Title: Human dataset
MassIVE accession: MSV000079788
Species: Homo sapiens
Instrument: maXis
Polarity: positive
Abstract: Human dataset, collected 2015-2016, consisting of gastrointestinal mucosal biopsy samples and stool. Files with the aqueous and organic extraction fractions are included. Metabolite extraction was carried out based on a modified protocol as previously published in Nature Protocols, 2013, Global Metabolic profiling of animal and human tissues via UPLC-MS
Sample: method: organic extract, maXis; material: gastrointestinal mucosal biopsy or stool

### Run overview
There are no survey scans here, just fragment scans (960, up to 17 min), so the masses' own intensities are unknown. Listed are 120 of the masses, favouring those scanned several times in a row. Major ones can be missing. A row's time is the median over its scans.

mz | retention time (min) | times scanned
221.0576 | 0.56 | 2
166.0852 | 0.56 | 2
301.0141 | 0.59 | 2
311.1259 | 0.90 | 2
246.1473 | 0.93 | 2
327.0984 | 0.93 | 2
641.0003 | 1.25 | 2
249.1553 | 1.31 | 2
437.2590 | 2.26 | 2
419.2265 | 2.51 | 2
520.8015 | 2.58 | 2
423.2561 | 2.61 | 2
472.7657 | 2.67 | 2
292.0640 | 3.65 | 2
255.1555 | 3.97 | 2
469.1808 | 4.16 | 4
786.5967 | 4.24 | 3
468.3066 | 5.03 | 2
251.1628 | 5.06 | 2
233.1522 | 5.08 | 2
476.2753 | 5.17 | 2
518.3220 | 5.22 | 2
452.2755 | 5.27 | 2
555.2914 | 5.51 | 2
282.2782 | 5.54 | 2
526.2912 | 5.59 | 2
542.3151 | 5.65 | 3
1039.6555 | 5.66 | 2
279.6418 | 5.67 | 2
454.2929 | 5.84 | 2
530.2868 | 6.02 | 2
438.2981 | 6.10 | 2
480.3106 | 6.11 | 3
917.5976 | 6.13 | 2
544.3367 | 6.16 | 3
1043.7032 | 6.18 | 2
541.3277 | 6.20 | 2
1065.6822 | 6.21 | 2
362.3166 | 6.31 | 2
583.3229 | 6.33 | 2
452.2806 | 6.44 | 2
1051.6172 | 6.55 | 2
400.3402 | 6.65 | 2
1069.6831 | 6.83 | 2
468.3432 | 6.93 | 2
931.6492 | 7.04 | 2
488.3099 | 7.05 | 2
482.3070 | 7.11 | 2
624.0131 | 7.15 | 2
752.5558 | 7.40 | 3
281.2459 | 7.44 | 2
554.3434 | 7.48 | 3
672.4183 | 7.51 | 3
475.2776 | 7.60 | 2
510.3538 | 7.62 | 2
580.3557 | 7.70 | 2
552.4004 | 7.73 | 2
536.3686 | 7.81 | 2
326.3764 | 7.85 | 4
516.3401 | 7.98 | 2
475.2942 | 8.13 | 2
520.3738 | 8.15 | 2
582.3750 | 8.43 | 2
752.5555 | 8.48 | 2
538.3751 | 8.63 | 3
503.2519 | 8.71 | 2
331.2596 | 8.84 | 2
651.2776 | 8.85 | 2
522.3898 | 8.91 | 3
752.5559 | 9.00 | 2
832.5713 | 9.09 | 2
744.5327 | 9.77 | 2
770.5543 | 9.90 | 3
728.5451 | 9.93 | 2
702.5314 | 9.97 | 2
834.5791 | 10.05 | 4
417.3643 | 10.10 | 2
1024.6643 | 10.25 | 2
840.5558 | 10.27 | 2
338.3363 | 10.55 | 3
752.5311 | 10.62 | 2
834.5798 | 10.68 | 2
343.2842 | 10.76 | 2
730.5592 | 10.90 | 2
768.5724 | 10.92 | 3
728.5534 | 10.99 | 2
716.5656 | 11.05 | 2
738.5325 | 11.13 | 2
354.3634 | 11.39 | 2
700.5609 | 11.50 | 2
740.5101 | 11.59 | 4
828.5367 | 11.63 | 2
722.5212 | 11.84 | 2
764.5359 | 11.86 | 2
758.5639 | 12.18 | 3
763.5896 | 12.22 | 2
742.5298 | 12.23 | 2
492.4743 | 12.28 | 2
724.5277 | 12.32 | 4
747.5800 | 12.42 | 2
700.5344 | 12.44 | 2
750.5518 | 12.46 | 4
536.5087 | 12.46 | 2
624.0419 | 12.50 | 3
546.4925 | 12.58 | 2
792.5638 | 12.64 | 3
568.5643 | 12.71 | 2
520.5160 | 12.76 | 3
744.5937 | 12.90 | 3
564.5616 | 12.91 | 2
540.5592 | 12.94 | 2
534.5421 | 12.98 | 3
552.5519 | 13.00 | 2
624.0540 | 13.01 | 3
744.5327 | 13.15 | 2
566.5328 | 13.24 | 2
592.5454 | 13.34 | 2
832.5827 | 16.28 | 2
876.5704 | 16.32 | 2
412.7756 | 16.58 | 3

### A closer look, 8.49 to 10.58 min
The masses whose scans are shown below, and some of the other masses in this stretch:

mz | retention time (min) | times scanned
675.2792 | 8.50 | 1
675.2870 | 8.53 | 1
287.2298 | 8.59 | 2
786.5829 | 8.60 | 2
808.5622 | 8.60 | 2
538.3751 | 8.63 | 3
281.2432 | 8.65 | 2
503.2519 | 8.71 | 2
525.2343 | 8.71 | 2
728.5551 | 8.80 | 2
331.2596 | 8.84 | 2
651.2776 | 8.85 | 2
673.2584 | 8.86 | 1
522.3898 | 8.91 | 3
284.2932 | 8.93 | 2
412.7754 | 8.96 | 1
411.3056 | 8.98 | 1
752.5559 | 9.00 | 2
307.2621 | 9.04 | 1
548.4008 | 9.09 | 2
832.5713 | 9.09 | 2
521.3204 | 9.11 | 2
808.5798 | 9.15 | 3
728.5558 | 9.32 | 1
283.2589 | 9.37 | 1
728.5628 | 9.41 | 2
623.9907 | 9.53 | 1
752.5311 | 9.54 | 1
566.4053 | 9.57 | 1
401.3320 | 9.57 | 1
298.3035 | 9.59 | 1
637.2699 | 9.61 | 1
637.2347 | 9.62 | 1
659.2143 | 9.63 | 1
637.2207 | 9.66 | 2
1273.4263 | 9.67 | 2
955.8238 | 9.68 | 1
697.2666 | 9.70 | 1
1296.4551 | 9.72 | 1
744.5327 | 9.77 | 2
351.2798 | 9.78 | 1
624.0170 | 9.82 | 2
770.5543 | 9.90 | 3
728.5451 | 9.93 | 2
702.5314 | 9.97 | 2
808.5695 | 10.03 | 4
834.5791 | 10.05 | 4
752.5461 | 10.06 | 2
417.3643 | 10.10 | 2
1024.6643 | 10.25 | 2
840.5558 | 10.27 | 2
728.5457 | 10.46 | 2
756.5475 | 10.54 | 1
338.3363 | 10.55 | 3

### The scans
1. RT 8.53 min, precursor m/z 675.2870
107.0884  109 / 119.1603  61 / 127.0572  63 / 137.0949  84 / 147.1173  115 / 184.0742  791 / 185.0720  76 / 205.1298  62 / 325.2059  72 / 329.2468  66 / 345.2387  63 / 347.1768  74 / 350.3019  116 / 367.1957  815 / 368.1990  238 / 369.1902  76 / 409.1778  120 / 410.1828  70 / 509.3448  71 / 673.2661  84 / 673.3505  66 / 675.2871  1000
By mass alone: 147.1173 C11H15+.

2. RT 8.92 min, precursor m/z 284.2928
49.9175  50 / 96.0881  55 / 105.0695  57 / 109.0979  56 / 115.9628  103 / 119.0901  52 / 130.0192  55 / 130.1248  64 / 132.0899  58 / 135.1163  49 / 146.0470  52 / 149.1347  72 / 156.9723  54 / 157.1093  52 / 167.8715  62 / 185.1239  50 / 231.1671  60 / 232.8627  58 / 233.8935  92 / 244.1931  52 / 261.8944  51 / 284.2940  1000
Ion formula probably C18H38NO+. A better scan would help confirm this.

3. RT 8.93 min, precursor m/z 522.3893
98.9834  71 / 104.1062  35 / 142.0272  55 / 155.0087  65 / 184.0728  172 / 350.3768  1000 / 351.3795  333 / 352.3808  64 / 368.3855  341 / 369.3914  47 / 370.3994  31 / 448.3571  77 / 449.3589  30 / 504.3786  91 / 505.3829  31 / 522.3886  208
A weak lead: LPE O-22:1, C27H56NO6P, [M+H]+. (p = 0.84).
Peak assignments:
  522.3886: C27H57NO6P+ precursor
  504.3786: C27H55NO5P+ (H2O lost)
  368.3855: C24H50NO+
  350.3768: C24H48N+
  155.0087: C3H8O5P+
  98.9834: H4O4P+

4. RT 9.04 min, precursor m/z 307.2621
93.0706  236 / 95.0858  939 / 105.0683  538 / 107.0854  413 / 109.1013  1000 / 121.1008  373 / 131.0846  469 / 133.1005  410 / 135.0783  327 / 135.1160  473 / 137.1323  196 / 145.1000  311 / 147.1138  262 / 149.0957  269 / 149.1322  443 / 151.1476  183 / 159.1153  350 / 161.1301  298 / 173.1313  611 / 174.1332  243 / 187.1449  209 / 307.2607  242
Composition C20H35O2+; not identified further. A better scan would help confirm this. (p = 0.98).
Peak assignments:
  307.2607: C20H35O2+ precursor
  159.1153: C12H15+
  151.1476: C11H19+
  149.1322: C11H17+
  149.0957: C10H13O+
  145.1000: C11H13+
  137.1323: C10H17+
  135.1160: C10H15+
  133.1005: C10H13+
  131.0846: C10H11+
  121.1008: C9H13+
  109.1013: C8H13+
  107.0854: C8H11+
  105.0683: C8H9+
  95.0858: C7H11+
  93.0706: C7H9+

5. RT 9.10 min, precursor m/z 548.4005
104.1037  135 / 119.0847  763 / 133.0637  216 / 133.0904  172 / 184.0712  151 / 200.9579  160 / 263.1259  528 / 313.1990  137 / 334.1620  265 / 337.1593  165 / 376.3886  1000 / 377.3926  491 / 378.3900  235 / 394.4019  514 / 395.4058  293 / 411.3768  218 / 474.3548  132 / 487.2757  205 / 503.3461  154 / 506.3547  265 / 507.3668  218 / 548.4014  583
Losses from the precursor: C3H6 to 506.3547. By mass alone: 119.0847 C9H11+.

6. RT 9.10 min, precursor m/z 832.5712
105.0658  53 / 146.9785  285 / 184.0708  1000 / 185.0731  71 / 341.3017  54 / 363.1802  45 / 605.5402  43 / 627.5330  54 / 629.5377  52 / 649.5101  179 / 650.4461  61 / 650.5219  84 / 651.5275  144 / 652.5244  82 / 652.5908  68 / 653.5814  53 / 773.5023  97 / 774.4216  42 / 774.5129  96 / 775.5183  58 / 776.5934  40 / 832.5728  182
Ion formula probably C44H83NO11P+. A better scan would help confirm this.

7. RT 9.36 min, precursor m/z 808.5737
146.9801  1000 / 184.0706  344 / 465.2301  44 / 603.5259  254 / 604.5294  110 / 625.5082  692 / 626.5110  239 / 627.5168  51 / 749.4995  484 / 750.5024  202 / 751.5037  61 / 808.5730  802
Ion formula probably C44H84NNaO8P+. (p = 0.82). Likely class: Glycerophospholipids. A better scan would help confirm this.
Peak assignments:
  808.5730: C44H84NNaO8P+ precursor
  146.9801: C2H5NaO4P+

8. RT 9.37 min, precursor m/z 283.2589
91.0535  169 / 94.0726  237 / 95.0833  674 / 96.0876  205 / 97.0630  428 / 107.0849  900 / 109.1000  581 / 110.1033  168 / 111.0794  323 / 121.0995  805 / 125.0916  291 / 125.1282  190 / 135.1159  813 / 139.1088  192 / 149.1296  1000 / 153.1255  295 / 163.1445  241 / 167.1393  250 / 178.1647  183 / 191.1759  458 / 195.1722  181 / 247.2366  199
Losses from the precursor: 2 H2O to 247.2366.

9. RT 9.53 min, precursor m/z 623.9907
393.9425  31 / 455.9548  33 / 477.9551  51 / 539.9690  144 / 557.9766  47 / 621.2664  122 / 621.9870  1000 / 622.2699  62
Reads as inorganic or metal-containing ion. (p = 0.80)

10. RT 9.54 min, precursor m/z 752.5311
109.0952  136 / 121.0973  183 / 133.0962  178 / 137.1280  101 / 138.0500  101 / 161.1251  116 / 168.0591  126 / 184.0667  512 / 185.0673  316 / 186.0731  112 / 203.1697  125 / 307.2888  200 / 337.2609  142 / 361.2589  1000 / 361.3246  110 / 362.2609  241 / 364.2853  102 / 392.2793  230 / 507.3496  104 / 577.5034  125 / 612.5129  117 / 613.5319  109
By mass alone: 133.0962 C5H13N2O2+.

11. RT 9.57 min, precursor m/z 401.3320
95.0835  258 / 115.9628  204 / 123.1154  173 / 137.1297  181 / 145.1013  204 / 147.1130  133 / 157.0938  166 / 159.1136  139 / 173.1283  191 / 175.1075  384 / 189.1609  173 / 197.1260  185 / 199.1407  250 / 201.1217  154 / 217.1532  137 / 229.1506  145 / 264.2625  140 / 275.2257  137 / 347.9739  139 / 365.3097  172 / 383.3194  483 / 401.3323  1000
Losses from the precursor: H2O to 383.3194, 2 H2O to 365.3097. By mass alone: 145.1013 C11H13+.

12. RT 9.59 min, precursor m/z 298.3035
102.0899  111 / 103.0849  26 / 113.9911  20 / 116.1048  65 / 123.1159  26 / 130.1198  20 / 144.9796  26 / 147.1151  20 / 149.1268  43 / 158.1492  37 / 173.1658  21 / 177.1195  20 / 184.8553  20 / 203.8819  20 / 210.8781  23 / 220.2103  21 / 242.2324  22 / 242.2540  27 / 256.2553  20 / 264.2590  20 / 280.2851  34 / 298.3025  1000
Losses from the precursor: C3H6 to 256.2553.

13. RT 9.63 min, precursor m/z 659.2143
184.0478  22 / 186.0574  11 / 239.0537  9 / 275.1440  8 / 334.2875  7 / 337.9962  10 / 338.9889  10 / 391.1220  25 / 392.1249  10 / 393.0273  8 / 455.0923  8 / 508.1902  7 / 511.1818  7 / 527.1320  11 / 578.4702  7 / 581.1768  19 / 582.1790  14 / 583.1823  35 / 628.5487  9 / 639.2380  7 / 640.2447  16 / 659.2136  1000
Ion formula probably C27H40NaO17+. (p = 0.54).
Peak assignments:
  659.2136: C27H40NaO17+ precursor
  582.1790: C23H34O17+•
  527.1320: C21H28NaO14+
  275.1440: C11H24NaO6+
  239.0537: C11H11O6+
  184.0478: C10H9NaO2+•

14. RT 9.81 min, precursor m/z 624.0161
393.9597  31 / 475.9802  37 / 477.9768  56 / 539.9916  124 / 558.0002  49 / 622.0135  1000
Reads as inorganic or metal-containing ion. (p = 0.80)

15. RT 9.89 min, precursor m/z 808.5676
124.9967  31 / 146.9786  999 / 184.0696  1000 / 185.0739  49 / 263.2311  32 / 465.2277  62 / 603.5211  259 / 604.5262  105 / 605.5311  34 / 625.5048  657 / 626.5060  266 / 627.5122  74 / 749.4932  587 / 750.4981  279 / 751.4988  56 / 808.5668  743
Ion formula probably C42H83NO11P+. A better scan would help confirm this. (p = 0.67).
Ranked candidates:
  CCCCCCCCCCCCCCCC(=O)OCC(COP(=O)([O-])OCC[N+](C)(C)C)OC(=O)CCCCCCCC1OOC(CCCCCCCC)O1 as [M+H]+ (29%)
  CCCCCCCCCCCCCCCC(=O)OCC(COP(=O)(O)OCC[N+](C)(C)C)OC(=O)CCCCCCCC1OOOC1CCCCCCCC as [M]+ (3%)
  none of these (68%)
Peak assignments:
  808.5668: C42H83NO11P+ precursor
  749.4932: C39H74O11P+ (C3H9N lost)
  146.9786: C3HNO6+•

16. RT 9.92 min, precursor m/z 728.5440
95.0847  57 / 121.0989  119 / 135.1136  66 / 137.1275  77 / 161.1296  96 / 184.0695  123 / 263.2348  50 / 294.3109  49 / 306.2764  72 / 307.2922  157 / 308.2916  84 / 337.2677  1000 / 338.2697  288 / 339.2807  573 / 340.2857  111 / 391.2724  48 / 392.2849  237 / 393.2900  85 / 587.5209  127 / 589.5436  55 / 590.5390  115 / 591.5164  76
Losses from the precursor: C2H8NO4P to 587.5209. By mass alone: 95.0847 C7H11+.

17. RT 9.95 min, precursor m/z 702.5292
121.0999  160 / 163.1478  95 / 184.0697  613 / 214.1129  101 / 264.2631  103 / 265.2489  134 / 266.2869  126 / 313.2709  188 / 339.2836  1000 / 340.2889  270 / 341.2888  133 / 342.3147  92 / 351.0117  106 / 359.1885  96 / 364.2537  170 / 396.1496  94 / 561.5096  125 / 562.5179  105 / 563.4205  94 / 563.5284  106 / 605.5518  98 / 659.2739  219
Losses from the precursor: C2H8NO4P to 561.5096. By mass alone: 163.1478 C12H19+.

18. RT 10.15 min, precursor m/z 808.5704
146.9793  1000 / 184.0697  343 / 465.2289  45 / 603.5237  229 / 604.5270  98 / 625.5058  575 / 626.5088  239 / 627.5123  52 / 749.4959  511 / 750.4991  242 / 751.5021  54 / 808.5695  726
Ion formula probably C42H83NO11P+. A better scan would help confirm this. (p = 0.68).
Ranked candidates for C42H82NO11P [M+H]+:
  CCCCCCCCCCCCCCCC(=O)OCC(COP(=O)([O-])OCC[N+](C)(C)C)OC(=O)CCCCCCCC1OOC(CCCCCCCC)O1 (28%)
  none of these (72%)
Peak assignments:
  808.5695: C42H83NO11P+ precursor
  749.4959: C39H74O11P+ (C3H9N lost)
  146.9793: C3HNO6+•

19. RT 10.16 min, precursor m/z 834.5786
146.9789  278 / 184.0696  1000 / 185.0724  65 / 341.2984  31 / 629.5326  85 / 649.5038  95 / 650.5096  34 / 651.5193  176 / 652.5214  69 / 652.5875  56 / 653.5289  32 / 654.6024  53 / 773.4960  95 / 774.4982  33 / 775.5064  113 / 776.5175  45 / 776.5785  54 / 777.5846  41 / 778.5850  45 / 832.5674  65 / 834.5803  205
Ion formula probably C44H85NO11P+. A better scan would help confirm this.

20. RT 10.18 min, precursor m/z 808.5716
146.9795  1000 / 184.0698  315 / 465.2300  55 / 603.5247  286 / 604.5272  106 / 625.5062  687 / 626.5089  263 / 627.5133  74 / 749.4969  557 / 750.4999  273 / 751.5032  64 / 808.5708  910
Ion formula probably C42H83NO11P+. A better scan would help confirm this. (p = 0.69).
Ranked candidates for C42H82NO11P [M+H]+:
  CCCCCCCCCCCCCCCC(=O)OCC(COP(=O)([O-])OCC[N+](C)(C)C)OC(=O)CCCCCCCC1OOC(CCCCCCCC)O1 (28%)
  none of these (72%)
Peak assignments:
  808.5708: C42H83NO11P+ precursor
  749.4969: C39H74O11P+ (C3H9N lost)
  146.9795: C3HNO6+•

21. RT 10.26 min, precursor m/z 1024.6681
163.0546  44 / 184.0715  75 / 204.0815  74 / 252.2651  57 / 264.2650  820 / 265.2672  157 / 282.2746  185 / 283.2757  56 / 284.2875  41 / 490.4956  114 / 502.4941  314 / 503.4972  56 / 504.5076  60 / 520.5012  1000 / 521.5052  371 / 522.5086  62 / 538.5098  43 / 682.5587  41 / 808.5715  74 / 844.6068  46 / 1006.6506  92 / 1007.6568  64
Composition C52H98NO18+; not identified further. Much of the strong signal is not assigned to this ion.

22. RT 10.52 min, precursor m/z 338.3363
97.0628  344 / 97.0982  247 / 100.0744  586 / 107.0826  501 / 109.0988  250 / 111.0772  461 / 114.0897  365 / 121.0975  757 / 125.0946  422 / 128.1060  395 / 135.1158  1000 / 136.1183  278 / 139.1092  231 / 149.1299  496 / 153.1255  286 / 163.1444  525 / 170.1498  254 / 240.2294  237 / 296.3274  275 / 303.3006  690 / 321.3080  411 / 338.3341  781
Losses from the precursor: NH3 to 321.3080. By mass alone: 135.1158 C10H15+.

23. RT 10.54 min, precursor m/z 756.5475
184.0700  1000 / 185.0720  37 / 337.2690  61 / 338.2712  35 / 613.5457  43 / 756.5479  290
Ion formula probably C42H79NO8P+. A better scan would help confirm this.

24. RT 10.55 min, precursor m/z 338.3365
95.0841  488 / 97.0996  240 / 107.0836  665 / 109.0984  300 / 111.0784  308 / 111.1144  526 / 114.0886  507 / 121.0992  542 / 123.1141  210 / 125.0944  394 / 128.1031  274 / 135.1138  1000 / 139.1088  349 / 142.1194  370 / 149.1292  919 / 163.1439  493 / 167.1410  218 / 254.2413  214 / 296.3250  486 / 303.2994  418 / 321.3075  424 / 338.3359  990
Losses from the precursor: H2O + NH3 to 303.2994, C2H2O to 296.3250. By mass alone: 97.0996 C7H13+.

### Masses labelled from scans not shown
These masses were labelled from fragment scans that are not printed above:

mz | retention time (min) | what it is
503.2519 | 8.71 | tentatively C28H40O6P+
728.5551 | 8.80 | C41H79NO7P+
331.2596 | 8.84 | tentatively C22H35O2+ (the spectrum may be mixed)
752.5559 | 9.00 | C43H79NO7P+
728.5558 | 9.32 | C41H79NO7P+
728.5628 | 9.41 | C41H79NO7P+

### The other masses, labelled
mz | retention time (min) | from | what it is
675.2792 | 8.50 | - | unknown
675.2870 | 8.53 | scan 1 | unknown
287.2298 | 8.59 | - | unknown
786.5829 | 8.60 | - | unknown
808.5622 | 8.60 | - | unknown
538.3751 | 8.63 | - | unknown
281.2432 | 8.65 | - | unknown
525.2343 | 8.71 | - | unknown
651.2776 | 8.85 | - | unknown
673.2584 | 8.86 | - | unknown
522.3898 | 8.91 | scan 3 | tentatively LPE O-22:1, C27H56NO6P [M+H]+
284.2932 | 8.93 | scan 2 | tentatively C18H38NO+
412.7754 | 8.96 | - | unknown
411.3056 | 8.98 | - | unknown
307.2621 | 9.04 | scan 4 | probably C20H35O2+
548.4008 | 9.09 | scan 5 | unknown
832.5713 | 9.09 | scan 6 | tentatively C44H83NO11P+
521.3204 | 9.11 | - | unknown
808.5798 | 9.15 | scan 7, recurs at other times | tentatively C44H84NNaO8P+ (perhaps background, or a peak's tail)
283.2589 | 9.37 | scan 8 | unknown
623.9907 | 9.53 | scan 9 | probably an inorganic or metal-containing ion
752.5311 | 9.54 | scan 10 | unknown
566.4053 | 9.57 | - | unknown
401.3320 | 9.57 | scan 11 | unknown
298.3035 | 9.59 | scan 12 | unknown
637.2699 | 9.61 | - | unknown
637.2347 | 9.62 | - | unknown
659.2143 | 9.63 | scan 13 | tentatively C27H40NaO17+
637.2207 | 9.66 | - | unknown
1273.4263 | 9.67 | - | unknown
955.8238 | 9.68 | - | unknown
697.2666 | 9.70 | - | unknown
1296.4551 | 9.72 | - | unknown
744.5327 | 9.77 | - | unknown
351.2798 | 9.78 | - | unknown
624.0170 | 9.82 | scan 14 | probably an inorganic or metal-containing ion
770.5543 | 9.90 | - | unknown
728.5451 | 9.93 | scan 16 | unknown
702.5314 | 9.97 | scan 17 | unknown
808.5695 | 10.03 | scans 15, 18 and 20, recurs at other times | tentatively C42H83NO11P+ (perhaps background, or a peak's tail)
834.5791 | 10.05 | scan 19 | tentatively C44H85NO11P+
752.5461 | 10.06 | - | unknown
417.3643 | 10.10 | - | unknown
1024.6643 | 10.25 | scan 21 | probably C52H98NO18+ (the spectrum may be mixed)
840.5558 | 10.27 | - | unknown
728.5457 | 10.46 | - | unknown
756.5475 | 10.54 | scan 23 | tentatively C42H79NO8P+
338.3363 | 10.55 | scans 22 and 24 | unknown